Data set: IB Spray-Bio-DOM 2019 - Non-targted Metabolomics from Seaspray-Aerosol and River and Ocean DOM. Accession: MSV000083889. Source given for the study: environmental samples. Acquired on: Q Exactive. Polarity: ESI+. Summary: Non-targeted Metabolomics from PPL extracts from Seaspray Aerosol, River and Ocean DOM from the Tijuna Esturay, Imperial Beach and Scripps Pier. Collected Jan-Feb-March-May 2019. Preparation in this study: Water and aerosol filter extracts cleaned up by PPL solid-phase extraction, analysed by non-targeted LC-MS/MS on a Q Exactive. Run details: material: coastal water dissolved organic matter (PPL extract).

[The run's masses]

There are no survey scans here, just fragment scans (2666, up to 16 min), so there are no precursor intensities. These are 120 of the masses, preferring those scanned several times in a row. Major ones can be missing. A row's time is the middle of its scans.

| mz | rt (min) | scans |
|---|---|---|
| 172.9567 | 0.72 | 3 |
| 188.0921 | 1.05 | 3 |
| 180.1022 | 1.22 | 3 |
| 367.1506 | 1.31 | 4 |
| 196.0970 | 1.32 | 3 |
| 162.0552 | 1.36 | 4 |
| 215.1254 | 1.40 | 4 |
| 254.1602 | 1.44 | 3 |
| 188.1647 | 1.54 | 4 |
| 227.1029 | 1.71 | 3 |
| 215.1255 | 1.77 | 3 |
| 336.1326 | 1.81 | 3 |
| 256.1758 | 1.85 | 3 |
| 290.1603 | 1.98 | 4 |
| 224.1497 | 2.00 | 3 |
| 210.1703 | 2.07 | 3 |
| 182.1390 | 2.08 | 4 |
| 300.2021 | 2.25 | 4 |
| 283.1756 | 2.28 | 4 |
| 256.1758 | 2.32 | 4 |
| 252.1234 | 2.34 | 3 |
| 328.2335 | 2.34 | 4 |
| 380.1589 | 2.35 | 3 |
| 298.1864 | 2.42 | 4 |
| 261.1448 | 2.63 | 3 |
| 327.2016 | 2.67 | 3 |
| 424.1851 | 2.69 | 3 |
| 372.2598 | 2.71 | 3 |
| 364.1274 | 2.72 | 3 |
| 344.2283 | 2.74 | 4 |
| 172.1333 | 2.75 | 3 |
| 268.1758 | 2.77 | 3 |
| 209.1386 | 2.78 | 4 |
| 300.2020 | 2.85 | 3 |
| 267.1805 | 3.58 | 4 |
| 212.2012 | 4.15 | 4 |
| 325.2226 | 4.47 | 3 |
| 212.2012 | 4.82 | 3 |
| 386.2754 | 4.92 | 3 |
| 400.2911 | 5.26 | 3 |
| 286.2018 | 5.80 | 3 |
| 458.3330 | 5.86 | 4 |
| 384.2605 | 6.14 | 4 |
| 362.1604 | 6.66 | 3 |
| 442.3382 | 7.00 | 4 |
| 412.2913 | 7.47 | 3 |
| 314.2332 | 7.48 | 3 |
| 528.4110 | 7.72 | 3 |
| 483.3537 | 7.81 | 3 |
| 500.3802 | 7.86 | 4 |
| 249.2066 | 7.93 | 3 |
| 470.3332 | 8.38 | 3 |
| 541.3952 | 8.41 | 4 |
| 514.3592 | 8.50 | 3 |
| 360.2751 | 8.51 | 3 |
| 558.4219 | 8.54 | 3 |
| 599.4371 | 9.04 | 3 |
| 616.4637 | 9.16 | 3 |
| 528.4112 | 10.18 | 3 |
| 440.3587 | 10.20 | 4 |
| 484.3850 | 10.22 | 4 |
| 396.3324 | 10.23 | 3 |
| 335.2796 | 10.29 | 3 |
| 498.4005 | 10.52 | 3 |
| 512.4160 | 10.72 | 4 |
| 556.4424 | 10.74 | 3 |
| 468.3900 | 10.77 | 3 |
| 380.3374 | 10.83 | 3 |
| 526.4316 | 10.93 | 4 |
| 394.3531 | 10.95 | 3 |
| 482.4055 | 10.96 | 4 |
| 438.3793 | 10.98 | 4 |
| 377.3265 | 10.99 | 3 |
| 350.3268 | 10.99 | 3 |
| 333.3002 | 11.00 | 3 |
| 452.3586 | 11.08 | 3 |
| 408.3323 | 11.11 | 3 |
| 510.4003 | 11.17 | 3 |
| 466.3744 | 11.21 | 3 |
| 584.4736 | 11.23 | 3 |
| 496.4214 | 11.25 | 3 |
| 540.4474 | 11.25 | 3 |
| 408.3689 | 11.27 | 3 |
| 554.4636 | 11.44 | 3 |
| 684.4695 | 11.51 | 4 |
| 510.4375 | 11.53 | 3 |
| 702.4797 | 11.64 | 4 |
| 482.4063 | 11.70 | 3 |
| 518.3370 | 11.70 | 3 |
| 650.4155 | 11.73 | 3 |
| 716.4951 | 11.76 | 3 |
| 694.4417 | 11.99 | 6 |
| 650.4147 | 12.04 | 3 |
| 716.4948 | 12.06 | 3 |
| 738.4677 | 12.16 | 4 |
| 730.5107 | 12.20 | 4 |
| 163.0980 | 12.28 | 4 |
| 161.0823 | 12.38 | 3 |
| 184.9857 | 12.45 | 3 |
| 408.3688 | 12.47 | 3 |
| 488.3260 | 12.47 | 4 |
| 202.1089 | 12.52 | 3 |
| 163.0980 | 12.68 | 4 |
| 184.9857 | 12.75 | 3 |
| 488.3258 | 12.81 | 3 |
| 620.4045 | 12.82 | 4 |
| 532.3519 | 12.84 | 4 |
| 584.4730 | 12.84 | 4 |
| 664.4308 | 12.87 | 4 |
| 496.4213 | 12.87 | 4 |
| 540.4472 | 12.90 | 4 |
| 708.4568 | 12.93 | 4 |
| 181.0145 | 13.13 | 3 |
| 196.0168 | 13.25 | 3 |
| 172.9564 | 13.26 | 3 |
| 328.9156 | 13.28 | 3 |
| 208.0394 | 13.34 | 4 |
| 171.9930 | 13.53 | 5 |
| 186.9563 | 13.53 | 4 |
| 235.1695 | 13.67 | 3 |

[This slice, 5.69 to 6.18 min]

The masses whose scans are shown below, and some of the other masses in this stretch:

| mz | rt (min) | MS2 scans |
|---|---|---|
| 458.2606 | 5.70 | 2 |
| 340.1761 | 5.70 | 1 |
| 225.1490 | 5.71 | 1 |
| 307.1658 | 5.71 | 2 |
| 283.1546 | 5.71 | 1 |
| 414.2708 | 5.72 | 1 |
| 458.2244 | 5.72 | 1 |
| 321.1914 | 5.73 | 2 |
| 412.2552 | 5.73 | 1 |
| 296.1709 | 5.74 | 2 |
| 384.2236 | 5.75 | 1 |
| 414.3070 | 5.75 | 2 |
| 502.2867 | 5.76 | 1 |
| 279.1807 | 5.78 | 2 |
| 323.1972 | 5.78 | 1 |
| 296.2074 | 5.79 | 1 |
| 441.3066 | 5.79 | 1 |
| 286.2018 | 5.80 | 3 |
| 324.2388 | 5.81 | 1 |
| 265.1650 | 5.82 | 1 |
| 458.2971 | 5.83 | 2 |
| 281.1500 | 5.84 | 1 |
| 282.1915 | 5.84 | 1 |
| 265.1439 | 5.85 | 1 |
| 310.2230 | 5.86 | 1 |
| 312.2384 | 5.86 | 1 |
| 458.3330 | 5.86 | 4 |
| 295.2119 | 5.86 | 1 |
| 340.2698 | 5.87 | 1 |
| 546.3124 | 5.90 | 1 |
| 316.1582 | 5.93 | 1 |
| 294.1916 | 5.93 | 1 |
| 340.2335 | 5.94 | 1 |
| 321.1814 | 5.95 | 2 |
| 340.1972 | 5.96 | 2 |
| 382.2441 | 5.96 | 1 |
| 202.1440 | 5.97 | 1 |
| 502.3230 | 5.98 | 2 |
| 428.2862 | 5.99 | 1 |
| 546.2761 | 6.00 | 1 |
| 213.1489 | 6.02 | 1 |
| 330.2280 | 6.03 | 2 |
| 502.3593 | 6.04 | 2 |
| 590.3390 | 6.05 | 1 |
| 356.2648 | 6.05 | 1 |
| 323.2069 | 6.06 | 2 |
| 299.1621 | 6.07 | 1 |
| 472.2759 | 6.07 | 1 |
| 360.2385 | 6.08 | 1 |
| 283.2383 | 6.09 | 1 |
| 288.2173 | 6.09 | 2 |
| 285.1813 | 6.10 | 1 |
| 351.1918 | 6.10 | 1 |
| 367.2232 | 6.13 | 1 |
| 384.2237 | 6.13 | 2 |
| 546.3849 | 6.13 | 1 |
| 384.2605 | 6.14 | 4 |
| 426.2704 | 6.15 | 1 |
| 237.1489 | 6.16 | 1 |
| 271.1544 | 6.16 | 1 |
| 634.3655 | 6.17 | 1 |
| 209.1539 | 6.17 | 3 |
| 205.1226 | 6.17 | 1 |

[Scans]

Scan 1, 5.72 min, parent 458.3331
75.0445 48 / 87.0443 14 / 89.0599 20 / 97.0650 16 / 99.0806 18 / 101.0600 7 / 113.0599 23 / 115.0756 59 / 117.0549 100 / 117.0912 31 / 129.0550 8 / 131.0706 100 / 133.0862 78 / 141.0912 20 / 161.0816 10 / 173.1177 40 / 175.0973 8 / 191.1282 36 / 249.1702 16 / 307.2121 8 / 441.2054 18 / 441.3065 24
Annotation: Likely formula C21H44O9 ([M+NH4]+, ion C21H48NO9+).
Peaks:
441.3065: C21H45O9+ (loss of NH3)
249.1702: C12H25O5+
191.1282: C9H19O4+
175.0973: C8H15O4+
173.1177: C9H17O3+
161.0816: C7H13O4+
141.0912: C8H13O2+
133.0862: C6H13O3+
131.0706: C6H11O3+
129.0550: C6H9O3+
117.0912: C6H13O2+
117.0549: C5H9O3+
115.0756: C6H11O2+
113.0599: C6H9O2+
101.0600: C5H9O2+
99.0806: C6H11O+
97.0650: C6H9O+
89.0599: C4H9O2+
87.0443: C4H7O2+
75.0445: C3H7O2+

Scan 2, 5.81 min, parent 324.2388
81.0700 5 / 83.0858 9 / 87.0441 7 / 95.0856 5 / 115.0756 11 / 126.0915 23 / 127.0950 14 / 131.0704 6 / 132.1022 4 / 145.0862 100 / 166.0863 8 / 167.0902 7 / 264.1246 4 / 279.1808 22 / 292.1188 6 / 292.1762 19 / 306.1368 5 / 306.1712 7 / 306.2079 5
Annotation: Tentative composition C15H34NO6+.
Peaks:
279.1808: C13H27O6+ (loss of C2H7N)
166.0863: C9H12NO2+
145.0862: C7H13O3+
131.0704: C6H11O3+
115.0756: C6H11O2+
95.0856: C7H11+
87.0441: C4H7O2+
83.0858: C6H11+
81.0700: C6H9+

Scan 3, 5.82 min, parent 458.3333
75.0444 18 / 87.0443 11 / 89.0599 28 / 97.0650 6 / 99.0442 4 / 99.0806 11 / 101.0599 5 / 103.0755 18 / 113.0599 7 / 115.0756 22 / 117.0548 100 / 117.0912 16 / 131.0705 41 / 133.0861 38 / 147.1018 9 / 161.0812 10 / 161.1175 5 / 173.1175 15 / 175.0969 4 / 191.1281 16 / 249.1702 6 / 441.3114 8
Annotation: Likely formula C21H44O9 ([M+NH4]+, ion C21H48NO9+).
Peaks:
249.1702: C12H25O5+
191.1281: C9H19O4+
175.0969: C8H15O4+
173.1175: C9H17O3+
161.1175: C8H17O3+
161.0812: C7H13O4+
147.1018: C7H15O3+
133.0861: C6H13O3+
131.0705: C6H11O3+
117.0912: C6H13O2+
117.0548: C5H9O3+
115.0756: C6H11O2+
113.0599: C6H9O2+
103.0755: C5H11O2+
101.0599: C5H9O2+
99.0806: C6H11O+
99.0442: C5H7O2+
97.0650: C6H9O+
89.0599: C4H9O2+
87.0443: C4H7O2+
75.0444: C3H7O2+

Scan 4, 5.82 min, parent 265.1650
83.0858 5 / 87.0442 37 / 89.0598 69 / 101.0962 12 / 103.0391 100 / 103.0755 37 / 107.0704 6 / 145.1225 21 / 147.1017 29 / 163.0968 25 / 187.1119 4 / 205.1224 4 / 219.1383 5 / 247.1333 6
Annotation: Likely formula C12H24O6 ([M+H]+, ion C12H25O6+).
Peaks:
163.0968: C7H15O4+
147.1017: C7H15O3+
145.1225: C8H17O2+
107.0704: C4H11O3+
103.0755: C5H11O2+
103.0391: C4H7O3+
101.0962: C6H13O+
89.0598: C4H9O2+
87.0442: C4H7O2+
83.0858: C6H11+
Chance of each structure for C12H24O6 [M+H]+:
2-[2-[2-(2-butoxyethoxy)ethoxy]ethoxy]acetic acid, CCCCOCCOCCOCCOCC(=O)O, p=0.18
none of these, p=0.82

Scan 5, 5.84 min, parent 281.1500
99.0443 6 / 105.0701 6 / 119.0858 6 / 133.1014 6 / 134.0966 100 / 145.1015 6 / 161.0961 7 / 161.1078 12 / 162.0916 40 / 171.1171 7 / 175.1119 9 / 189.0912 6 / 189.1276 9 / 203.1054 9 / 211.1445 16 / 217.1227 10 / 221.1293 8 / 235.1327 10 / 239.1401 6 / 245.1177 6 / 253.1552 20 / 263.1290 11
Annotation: Tentative composition C14H21N2O4+. This spectrum alone may not be enough to confirm it.
Peaks:
253.1552: C13H21N2O3+ (loss of CO)
239.1401: C12H19N2O3+ (loss of C2H2O)
221.1293: C12H17N2O2+ (loss of C2H4O2)
211.1445: C11H19N2O2+ (loss of C3H2O2)
189.1276: C13H17O+ (loss of CH4N2O3)
189.0912: C12H13O2+ (loss of C2H8N2O2)
175.1119: C12H15O+
171.1171: C13H15+
162.0916: C10H12NO+
161.1078: C10H13N2+
161.0961: C11H13O+
145.1015: C11H13+
134.0966: C9H12N+
133.1014: C10H13+
119.0858: C9H11+
105.0701: C8H9+
99.0443: C5H7O2+

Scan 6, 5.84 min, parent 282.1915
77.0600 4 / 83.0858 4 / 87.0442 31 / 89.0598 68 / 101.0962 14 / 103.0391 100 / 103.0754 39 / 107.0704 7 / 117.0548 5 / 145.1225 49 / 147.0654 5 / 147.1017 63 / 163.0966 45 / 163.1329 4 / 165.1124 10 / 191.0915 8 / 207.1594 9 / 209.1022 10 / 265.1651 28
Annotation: Comes out with scan 4, and together they fit one molecule, C12H24O6, as [M+H]+ there and [M+NH4]+ here. Tentatively 2-[2-[2-(2-butoxyethoxy)ethoxy]ethoxy]acetic acid, CCCCOCCOCCOCCOCC(=O)O (C12H24O6, [M+NH4]+).
Peaks:
265.1651: C12H25O6+ (loss of NH3)
209.1022: C8H17O6+ (loss of C4H11N)
207.1594: C10H23O4+ (loss of C2H5NO2)
165.1124: C7H17O4+
163.1329: C8H19O3+
163.0966: C7H15O4+
147.1017: C7H15O3+
147.0654: C6H11O4+
145.1225: C8H17O2+
117.0548: C5H9O3+
107.0704: C4H11O3+
103.0754: C5H11O2+
103.0391: C4H7O3+
101.0962: C6H13O+
89.0598: C4H9O2+
87.0442: C4H7O2+
83.0858: C6H11+
77.0600: C3H9O2+
Chance of each structure for C12H24O6 [M+NH4]+:
2-[2-[2-(2-butoxyethoxy)ethoxy]ethoxy]acetic acid, CCCCOCCOCCOCCOCC(=O)O, p=0.52
none of these, p=0.48

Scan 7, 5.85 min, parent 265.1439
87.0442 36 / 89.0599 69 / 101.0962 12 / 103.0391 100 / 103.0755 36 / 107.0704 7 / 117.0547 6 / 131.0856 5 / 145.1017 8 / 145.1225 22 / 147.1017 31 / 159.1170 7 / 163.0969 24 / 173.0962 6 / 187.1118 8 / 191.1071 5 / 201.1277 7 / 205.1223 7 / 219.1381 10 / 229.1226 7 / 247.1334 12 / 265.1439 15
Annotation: Composition C15H21O4+; not identified further.
Peaks:
265.1439: C15H21O4+ precursor
247.1334: C15H19O3+ (loss of H2O)
229.1226: C15H17O2+ (loss of 2 H2O)
219.1381: C14H19O2+ (loss of CH2O2)
205.1223: C13H17O2+ (loss of C2H4O2)
201.1277: C14H17O+ (loss of CH2O2 + H2O)
191.1071: C12H15O2+ (loss of C3H6O2)
187.1118: C13H15O+ (loss of C2H6O3)
173.0962: C12H13O+ (loss of C3H8O3)
163.0969: C7H15O4+
159.1170: C12H15+
147.1017: C7H15O3+
145.1225: C8H17O2+
145.1017: C11H13+
131.0856: C10H11+
117.0547: C5H9O3+
107.0704: C4H11O3+
103.0755: C5H11O2+
103.0391: C4H7O3+
101.0962: C6H13O+
87.0442: C4H7O2+

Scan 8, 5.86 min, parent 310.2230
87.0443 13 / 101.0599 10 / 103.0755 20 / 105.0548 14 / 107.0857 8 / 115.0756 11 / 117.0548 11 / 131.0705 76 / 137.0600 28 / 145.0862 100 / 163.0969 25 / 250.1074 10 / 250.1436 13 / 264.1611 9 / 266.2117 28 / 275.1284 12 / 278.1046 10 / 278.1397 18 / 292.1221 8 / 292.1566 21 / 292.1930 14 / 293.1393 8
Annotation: Likely formula C14H28O6 ([M+NH4]+, ion C14H32NO6+).
Peaks:
163.0969: C7H15O4+
145.0862: C7H13O3+
137.0600: C8H9O2+
131.0705: C6H11O3+
117.0548: C5H9O3+
115.0756: C6H11O2+
107.0857: C8H11+
105.0548: C4H9O3+
103.0755: C5H11O2+
101.0599: C5H9O2+
87.0443: C4H7O2+

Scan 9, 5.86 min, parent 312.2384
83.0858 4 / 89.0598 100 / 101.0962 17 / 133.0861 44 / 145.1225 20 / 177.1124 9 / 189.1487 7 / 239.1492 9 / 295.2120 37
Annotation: [M+NH4]+ of C14H30O6, probably 2-[2-[2-[2-(2-butoxyethoxy)ethoxy]ethoxy]ethoxy]ethanol, CCCCOCCOCCOCCOCCOCCO. Class: Organooxygen compounds.
Peaks:
295.2120: C14H31O6+ (loss of NH3)
239.1492: C10H23O6+ (loss of C4H11N)
145.1225: C8H17O2+
133.0861: C6H13O3+
101.0962: C6H13O+
89.0598: C4H9O2+
83.0858: C6H11+
Chance of each structure for C14H30O6 [M+NH4]+:
2-[2-[2-[2-(2-butoxyethoxy)ethoxy]ethoxy]ethoxy]ethanol, CCCCOCCOCCOCCOCCOCCO, p=0.73
none of these, p=0.27

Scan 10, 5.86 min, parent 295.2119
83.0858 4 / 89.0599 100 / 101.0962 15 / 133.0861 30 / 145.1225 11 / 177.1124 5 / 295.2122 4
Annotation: Comes out with scan 9, and together they fit one molecule, C14H30O6, as [M+NH4]+ there and [M+H]+ here. So this ion is probably C14H31O6+.
Peaks:
295.2122: C14H31O6+ precursor
177.1124: C8H17O4+
145.1225: C8H17O2+
133.0861: C6H13O3+
101.0962: C6H13O+
89.0599: C4H9O2+
83.0858: C6H11+

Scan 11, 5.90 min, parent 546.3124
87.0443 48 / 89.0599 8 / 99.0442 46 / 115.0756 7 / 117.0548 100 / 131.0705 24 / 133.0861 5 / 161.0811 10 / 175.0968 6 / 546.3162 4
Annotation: Likely formula C23H44O13 ([M+NH4]+, ion C23H48NO13+).
Peaks:
546.3162: C23H48NO13+ precursor
175.0968: C8H15O4+
161.0811: C7H13O4+
133.0861: C6H13O3+
131.0705: C6H11O3+
117.0548: C5H9O3+
115.0756: C6H11O2+
99.0442: C5H7O2+
89.0599: C4H9O2+
87.0443: C4H7O2+
Chance of each structure for C23H44O13 [M+NH4]+:
COC(=O)CCOCCOCCOCCOCCOCCOCCOCCOCCOCCC(=O)O, p=0.18
COC(=O)CCOCCOCCOCCOCCOCCOCCOCCOCCOCC(=O)OC, p=0.06
none of these, p=0.76

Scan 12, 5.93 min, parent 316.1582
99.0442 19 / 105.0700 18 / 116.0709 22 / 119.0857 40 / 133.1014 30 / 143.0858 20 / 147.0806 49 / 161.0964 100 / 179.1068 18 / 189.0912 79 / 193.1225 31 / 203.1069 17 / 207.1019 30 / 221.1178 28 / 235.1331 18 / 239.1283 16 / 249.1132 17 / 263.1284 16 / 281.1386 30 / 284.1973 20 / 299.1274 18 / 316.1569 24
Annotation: Formula candidates: C15H26NO4S+ 0.50. The first would be C15H25NO4S as [M+H]+. If C15H26NO4S+: peaks explained: 239.1283 C13H19O4+, 235.1331 C14H19O3+, 221.1178 C13H17O3+, 207.1019 C12H15O3+, 203.1069 C13H15O2+, 193.1225 C12H17O2+, 189.0912 C12H13O2+, 179.1068 C11H15O2+, 161.0964 C11H13O+, 147.0806 C10H11O+, 143.0858 C11H11+, 133.1014 C10H13+, 119.0857 C9H11+, 116.0709 C5H10NO2+, 105.0700 C8H9+, 99.0442 C5H7O2+. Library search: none.

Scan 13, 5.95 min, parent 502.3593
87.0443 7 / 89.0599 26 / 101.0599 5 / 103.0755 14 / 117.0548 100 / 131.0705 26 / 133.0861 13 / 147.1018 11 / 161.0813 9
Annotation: Likely formula C23H48O10 ([M+NH4]+, ion C23H52NO10+). Class: Organooxygen compounds.
Peaks:
161.0813: C7H13O4+
147.1018: C7H15O3+
133.0861: C6H13O3+
131.0705: C6H11O3+
117.0548: C5H9O3+
103.0755: C5H11O2+
101.0599: C5H9O2+
89.0599: C4H9O2+
87.0443: C4H7O2+

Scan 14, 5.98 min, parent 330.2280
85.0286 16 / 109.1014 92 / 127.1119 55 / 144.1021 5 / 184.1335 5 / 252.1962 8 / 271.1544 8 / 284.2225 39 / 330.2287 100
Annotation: Likely formula C17H31NO5 ([M+H]+, ion C17H32NO5+).
Peaks:
330.2287: C17H32NO5+ precursor
284.2225: C16H30NO3+ (loss of CH2O2)
271.1544: C14H23O5+ (loss of C3H9N)
252.1962: C15H26NO2+ (loss of C2H6O3)
184.1335: C10H18NO2+
144.1021: C7H14NO2+
127.1119: C8H15O+
109.1014: C8H13+
85.0286: C4H5O2+

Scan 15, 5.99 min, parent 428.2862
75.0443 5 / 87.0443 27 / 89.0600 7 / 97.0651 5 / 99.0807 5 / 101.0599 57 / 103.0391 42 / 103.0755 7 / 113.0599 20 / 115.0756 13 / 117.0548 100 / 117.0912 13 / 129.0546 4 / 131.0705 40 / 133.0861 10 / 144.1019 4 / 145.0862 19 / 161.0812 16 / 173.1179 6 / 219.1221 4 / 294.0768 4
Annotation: Likely formula C19H38O9 ([M+NH4]+, ion C19H42NO9+).
Peaks:
219.1221: C10H19O5+
173.1179: C9H17O3+
161.0812: C7H13O4+
145.0862: C7H13O3+
133.0861: C6H13O3+
131.0705: C6H11O3+
129.0546: C6H9O3+
117.0912: C6H13O2+
117.0548: C5H9O3+
115.0756: C6H11O2+
113.0599: C6H9O2+
103.0755: C5H11O2+
103.0391: C4H7O3+
101.0599: C5H9O2+
99.0807: C6H11O+
97.0651: C6H9O+
89.0600: C4H9O2+
87.0443: C4H7O2+
75.0443: C3H7O2+

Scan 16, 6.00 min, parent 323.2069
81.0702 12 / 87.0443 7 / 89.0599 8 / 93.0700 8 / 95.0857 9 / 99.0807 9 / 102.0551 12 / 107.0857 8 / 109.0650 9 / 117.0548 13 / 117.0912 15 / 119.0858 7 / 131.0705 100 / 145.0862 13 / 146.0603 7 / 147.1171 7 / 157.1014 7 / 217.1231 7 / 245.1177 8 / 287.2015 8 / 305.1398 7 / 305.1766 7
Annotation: Composition C15H31O7+; not identified further. This ion alone may not settle the call.
Peaks:
157.1014: C12H13+
147.1171: C11H15+
145.0862: C7H13O3+
131.0705: C6H11O3+
119.0858: C9H11+
117.0912: C6H13O2+
117.0548: C5H9O3+
109.0650: C7H9O+
107.0857: C8H11+
99.0807: C6H11O+
95.0857: C7H11+
93.0700: C7H9+
89.0599: C4H9O2+
87.0443: C4H7O2+
81.0702: C6H9+

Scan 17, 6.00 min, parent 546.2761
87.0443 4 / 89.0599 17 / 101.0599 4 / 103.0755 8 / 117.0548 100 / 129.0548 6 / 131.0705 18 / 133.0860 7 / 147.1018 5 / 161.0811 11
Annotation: Tentative composition C22H44NO14+.
Peaks:
161.0811: C7H13O4+
147.1018: C7H15O3+
133.0860: C6H13O3+
131.0705: C6H11O3+
129.0548: C6H9O3+
117.0548: C5H9O3+
103.0755: C5H11O2+
101.0599: C5H9O2+
89.0599: C4H9O2+
87.0443: C4H7O2+

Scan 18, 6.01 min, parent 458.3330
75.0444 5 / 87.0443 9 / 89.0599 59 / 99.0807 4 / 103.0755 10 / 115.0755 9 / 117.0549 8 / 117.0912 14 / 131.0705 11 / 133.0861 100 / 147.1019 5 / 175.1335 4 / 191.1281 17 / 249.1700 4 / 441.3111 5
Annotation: Likely formula C21H44O9 ([M+NH4]+, ion C21H48NO9+).
Peaks:
249.1700: C12H25O5+
191.1281: C9H19O4+
175.1335: C9H19O3+
147.1019: C7H15O3+
133.0861: C6H13O3+
131.0705: C6H11O3+
117.0912: C6H13O2+
117.0549: C5H9O3+
115.0755: C6H11O2+
103.0755: C5H11O2+
99.0807: C6H11O+
89.0599: C4H9O2+
87.0443: C4H7O2+
75.0444: C3H7O2+
Chance of each structure for C21H44O9 [M+NH4]+:
CC(CO)OCC(C)OCC(C)OCC(C)OCC(C)OCCOCCOCCO (in silico), p=0.09
CC(O)COC(C)COC(C)COC(C)COC(C)COCCOCCOCCO (in silico), p=0.04
none of these, p=0.87

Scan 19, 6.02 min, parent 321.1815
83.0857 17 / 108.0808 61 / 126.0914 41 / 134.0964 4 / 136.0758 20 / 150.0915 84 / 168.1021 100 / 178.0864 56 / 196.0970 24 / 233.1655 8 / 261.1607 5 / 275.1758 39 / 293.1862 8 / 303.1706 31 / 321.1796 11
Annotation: Likely formula C17H24N2O4 ([M+H]+, ion C17H25N2O4+).
Peaks:
321.1796: C17H25N2O4+ precursor
303.1706: C17H23N2O3+ (loss of H2O)
293.1862: C16H25N2O3+ (loss of CO)
275.1758: C16H23N2O2+ (loss of CH2O2)
261.1607: C15H21N2O2+ (loss of C2H4O2)
233.1655: C14H21N2O+ (loss of C3H4O3)
196.0970: C10H14NO3+
178.0864: C10H12NO2+
168.1021: C9H14NO2+
150.0915: C9H12NO+
136.0758: C8H10NO+
134.0964: C9H12N+
126.0914: C7H12NO+
108.0808: C7H10N+
83.0857: C6H11+

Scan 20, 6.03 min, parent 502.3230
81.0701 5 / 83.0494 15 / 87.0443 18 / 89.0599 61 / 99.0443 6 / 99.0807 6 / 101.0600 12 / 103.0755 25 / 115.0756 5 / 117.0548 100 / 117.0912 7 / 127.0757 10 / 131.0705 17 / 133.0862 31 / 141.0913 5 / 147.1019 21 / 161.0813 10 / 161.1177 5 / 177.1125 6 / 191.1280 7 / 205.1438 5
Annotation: Likely formula C22H44O11 ([M+NH4]+, ion C22H48NO11+).
Peaks:
205.1438: C10H21O4+
191.1280: C9H19O4+
177.1125: C8H17O4+
161.1177: C8H17O3+
161.0813: C7H13O4+
147.1019: C7H15O3+
141.0913: C8H13O2+
133.0862: C6H13O3+
131.0705: C6H11O3+
127.0757: C7H11O2+
117.0912: C6H13O2+
117.0548: C5H9O3+
115.0756: C6H11O2+
103.0755: C5H11O2+
101.0600: C5H9O2+
99.0807: C6H11O+
99.0443: C5H7O2+
89.0599: C4H9O2+
87.0443: C4H7O2+
83.0494: C5H7O+
81.0701: C6H9+
Chance of each structure for C22H44O11 [M+NH4]+:
COC(=O)COCCOCCOCCOCCOCCOCCOCCOCCOC(C)C, p=0.23
CCOCCOCCOCCOCCOCCOCCOCCOCCOCCC(=O)OC, p=0.18
CCOC(=O)CCOCCOCCOCCOCCOCCOCCOCCOCCOC, p=0.09
none of these, p=0.50

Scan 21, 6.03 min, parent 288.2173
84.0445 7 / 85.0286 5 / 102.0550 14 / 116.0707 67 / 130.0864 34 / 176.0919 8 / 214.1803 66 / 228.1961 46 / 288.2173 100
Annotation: Composition C15H30NO4+; not identified further.
Peaks:
288.2173: C15H30NO4+ precursor
228.1961: C13H26NO2+ (loss of C2H4O2)
214.1803: C12H24NO2+ (loss of C3H6O2)
176.0919: C7H14NO4+
130.0864: C6H12NO2+
116.0707: C5H10NO2+
102.0550: C4H8NO2+
85.0286: C4H5O2+
84.0445: C4H6NO+

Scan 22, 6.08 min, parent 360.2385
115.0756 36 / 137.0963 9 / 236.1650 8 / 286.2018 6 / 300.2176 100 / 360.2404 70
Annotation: Likely formula C18H33NO6 ([M+H]+, ion C18H34NO6+).
Peaks:
360.2404: C18H34NO6+ precursor
300.2176: C16H30NO4+ (loss of C2H4O2)
286.2018: C15H28NO4+ (loss of C3H6O2)
137.0963: C9H13O+
115.0756: C6H11O2+

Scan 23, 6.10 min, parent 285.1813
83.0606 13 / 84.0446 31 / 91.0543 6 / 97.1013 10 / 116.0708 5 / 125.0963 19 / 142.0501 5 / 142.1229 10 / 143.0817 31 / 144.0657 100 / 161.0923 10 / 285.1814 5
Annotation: Likely formula C14H24N2O4 ([M+H]+, ion C14H25N2O4+).
Peaks:
285.1814: C14H25N2O4+ precursor
161.0923: C6H13N2O3+
144.0657: C6H10NO3+
143.0817: C6H11N2O2+
142.1229: C8H16NO+
142.0501: C6H8NO3+
125.0963: C8H13O+
116.0708: C5H10NO2+
97.1013: C7H13+
91.0543: C7H7+
84.0446: C4H6NO+
83.0606: C4H7N2+
Chance of each structure:
CCCCCC=CC(=O)NC(CCC(N)=O)C(=O)OC as [M+H]+ (in silico), p=0.15
CCCCCC(O)CC(=O)NC(CCC(N)=O)C(=O)OC as [M+H-H2O]+ (in silico), p=0.05
none of these, p=0.80

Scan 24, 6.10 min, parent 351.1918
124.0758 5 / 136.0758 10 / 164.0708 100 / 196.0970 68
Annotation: Tentative composition C18H27N2O5+.
Peaks:
196.0970: C10H14NO3+
164.0708: C9H10NO2+
136.0758: C8H10NO+
124.0758: C7H10NO+

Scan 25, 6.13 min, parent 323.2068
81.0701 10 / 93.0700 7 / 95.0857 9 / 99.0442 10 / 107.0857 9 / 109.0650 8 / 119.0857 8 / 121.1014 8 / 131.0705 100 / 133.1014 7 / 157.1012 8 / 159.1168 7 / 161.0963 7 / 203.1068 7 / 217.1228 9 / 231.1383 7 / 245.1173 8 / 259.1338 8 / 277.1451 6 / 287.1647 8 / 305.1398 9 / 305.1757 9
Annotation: Tentative composition C15H31O7+.
Peaks:
161.0963: C11H13O+
159.1168: C12H15+
157.1012: C12H13+
133.1014: C10H13+
131.0705: C6H11O3+
121.1014: C9H13+
119.0857: C9H11+
109.0650: C7H9O+
107.0857: C8H11+
99.0442: C5H7O2+
95.0857: C7H11+
93.0700: C7H9+
81.0701: C6H9+

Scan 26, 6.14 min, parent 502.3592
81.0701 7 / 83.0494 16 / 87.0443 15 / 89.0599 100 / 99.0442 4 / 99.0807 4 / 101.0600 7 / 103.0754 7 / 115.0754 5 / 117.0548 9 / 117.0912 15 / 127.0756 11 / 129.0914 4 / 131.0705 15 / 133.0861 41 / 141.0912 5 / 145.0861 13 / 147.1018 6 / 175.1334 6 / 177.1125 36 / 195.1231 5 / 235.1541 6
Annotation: Likely formula C23H48O10 ([M+NH4]+, ion C23H52NO10+).
Peaks:
235.1541: C11H23O5+
195.1231: C8H19O5+
177.1125: C8H17O4+
175.1334: C9H19O3+
147.1018: C7H15O3+
145.0861: C7H13O3+
141.0912: C8H13O2+
133.0861: C6H13O3+
131.0705: C6H11O3+
129.0914: C7H13O2+
127.0756: C7H11O2+
117.0912: C6H13O2+
117.0548: C5H9O3+
115.0754: C6H11O2+
103.0754: C5H11O2+
101.0600: C5H9O2+
99.0807: C6H11O+
99.0442: C5H7O2+
89.0599: C4H9O2+
87.0443: C4H7O2+
83.0494: C5H7O+
81.0701: C6H9+
Chance of each structure for C23H48O10 [M+NH4]+:
CC(CO)OCC(C)OCC(C)OCC(C)OCC(C)OCCOCCOCCOCCO (in silico), p=0.09
CC(O)COC(C)COC(C)COC(C)COC(C)COCCOCCOCCOCCO (in silico), p=0.08
none of these, p=0.83

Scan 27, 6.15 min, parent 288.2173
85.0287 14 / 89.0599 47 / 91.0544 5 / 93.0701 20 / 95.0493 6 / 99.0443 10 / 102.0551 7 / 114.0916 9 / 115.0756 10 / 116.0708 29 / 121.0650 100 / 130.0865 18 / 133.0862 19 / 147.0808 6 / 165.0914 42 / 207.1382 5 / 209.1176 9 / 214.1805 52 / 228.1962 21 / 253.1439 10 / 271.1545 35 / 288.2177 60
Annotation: Tentative composition C15H30NO4+.
Peaks:
288.2177: C15H30NO4+ precursor
228.1962: C13H26NO2+ (loss of C2H4O2)
214.1805: C12H24NO2+ (loss of C3H6O2)
207.1382: C13H19O2+
147.0808: C10H11O+
130.0865: C6H12NO2+
121.0650: C8H9O+
116.0708: C5H10NO2+
115.0756: C6H11O2+
114.0916: C6H12NO+
102.0551: C4H8NO2+
99.0443: C5H7O2+
95.0493: C6H7O+
93.0701: C7H9+
91.0544: C7H7+
85.0287: C4H5O2+

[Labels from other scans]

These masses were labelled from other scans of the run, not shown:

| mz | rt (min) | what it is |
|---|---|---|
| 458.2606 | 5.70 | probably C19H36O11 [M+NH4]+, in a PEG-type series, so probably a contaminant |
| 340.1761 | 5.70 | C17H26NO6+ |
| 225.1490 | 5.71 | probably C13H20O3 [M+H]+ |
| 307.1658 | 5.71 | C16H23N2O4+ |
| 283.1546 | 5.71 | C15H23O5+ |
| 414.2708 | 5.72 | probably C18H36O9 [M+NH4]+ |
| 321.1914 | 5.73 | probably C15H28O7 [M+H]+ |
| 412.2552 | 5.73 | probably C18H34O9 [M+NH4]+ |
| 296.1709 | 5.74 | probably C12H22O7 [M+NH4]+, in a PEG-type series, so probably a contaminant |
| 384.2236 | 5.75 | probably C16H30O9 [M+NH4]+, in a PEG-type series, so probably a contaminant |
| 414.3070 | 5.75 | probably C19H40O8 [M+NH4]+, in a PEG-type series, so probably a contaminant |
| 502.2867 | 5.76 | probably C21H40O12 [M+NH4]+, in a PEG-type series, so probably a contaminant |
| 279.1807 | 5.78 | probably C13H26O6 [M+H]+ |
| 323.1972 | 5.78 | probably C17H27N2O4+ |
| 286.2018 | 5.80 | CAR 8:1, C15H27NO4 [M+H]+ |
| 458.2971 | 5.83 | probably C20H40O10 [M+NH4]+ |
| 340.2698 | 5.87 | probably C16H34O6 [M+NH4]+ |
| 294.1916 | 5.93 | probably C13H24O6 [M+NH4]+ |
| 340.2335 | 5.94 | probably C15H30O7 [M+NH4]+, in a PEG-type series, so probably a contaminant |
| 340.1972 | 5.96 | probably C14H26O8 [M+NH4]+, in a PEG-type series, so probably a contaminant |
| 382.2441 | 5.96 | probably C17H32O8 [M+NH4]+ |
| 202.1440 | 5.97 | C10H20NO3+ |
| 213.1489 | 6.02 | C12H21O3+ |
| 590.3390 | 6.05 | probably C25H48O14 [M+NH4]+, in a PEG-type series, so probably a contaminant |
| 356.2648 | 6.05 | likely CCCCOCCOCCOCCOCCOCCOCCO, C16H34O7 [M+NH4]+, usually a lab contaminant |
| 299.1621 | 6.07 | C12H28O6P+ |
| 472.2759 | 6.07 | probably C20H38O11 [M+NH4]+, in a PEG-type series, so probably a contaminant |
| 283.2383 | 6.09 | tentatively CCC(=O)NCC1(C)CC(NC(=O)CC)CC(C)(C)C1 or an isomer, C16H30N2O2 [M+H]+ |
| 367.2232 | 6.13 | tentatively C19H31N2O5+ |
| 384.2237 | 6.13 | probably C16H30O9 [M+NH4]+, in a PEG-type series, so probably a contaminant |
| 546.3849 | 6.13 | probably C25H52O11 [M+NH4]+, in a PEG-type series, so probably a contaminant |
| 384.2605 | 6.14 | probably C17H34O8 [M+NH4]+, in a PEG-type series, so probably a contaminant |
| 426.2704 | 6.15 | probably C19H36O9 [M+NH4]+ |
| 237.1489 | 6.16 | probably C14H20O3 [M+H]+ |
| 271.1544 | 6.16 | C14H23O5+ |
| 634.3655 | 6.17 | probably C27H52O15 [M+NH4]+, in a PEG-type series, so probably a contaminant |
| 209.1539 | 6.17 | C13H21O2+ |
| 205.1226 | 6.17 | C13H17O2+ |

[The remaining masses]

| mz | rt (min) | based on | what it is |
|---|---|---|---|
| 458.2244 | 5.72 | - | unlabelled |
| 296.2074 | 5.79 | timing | probably [M+NH4]+ of the molecule that gives 279.1807 (C13H26O6) |
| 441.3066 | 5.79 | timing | probably [M+H]+ of the molecule that gives 458.3330 (C21H44O9), in a PEG-type series, so probably a contaminant |
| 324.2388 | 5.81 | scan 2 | tentatively C15H34NO6+ |
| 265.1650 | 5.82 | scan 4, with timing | probably [M+H]+ of the molecule that gives 282.1915 (C12H24O6), usually a lab contaminant |
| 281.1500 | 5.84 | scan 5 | tentatively C14H21N2O4+ |
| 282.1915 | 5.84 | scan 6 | tentatively 2-[2-[2-(2-butoxyethoxy)ethoxy]ethoxy]acetic acid, C12H24O6 [M+NH4]+, usually a lab contaminant |
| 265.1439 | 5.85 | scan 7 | C15H21O4+ |
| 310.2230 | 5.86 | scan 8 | probably C14H28O6 [M+NH4]+ |
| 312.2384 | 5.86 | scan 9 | likely 2-[2-[2-[2-(2-butoxyethoxy)ethoxy]ethoxy]ethoxy]ethanol, C14H30O6 [M+NH4]+, usually a lab contaminant |
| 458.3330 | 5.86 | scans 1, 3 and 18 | probably C21H44O9 [M+NH4]+, in a PEG-type series, so probably a contaminant |
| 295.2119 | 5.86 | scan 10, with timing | probably [M+H]+ of the molecule that gives 312.2384 (C14H30O6), usually a lab contaminant |
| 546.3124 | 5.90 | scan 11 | probably C23H44O13 [M+NH4]+, in a PEG-type series, so probably a contaminant |
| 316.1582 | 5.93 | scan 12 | unlabelled |
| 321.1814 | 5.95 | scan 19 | probably C17H24N2O4 [M+H]+ |
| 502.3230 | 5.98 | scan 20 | probably C22H44O11 [M+NH4]+ |
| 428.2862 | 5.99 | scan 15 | probably C19H38O9 [M+NH4]+, in a PEG-type series, so probably a contaminant |
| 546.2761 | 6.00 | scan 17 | tentatively C22H44NO14+ |
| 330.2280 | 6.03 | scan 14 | probably C17H31NO5 [M+H]+ |
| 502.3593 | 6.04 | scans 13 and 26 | probably C23H48O10 [M+NH4]+, in a PEG-type series, so probably a contaminant |
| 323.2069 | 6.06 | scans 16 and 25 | probably C15H31O7+ |
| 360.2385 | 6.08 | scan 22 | probably C18H33NO6 [M+H]+ |
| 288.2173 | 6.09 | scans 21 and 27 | C15H30NO4+ |
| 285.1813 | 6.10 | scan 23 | probably C14H24N2O4 [M+H]+ |
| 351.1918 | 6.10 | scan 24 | tentatively C18H27N2O5+ |

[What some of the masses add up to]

- At 5.78 min, 2 masses probably come from one molecule, C13H26O6: 279.1807 [M+H]+ and 296.2074 [M+NH4]+.
- At 5.84 min, 2 masses probably come from one molecule, tentatively 2-[2-[2-(2-butoxyethoxy)ethoxy]ethoxy]acetic acid (C12H24O6), usually a lab contaminant: 282.1915 [M+NH4]+ and 265.1650 [M+H]+.
- At 5.86 min, 2 masses probably come from one molecule, likely 2-[2-[2-[2-(2-butoxyethoxy)ethoxy]ethoxy]ethoxy]ethanol (C14H30O6), usually a lab contaminant: 312.2384 [M+NH4]+ and 295.2119 [M+H]+.
- At 5.86 min, 2 masses probably come from one molecule, C21H44O9, in a PEG-type series, so probably a contaminant: 458.3330 [M+NH4]+ and 441.3066 [M+H]+.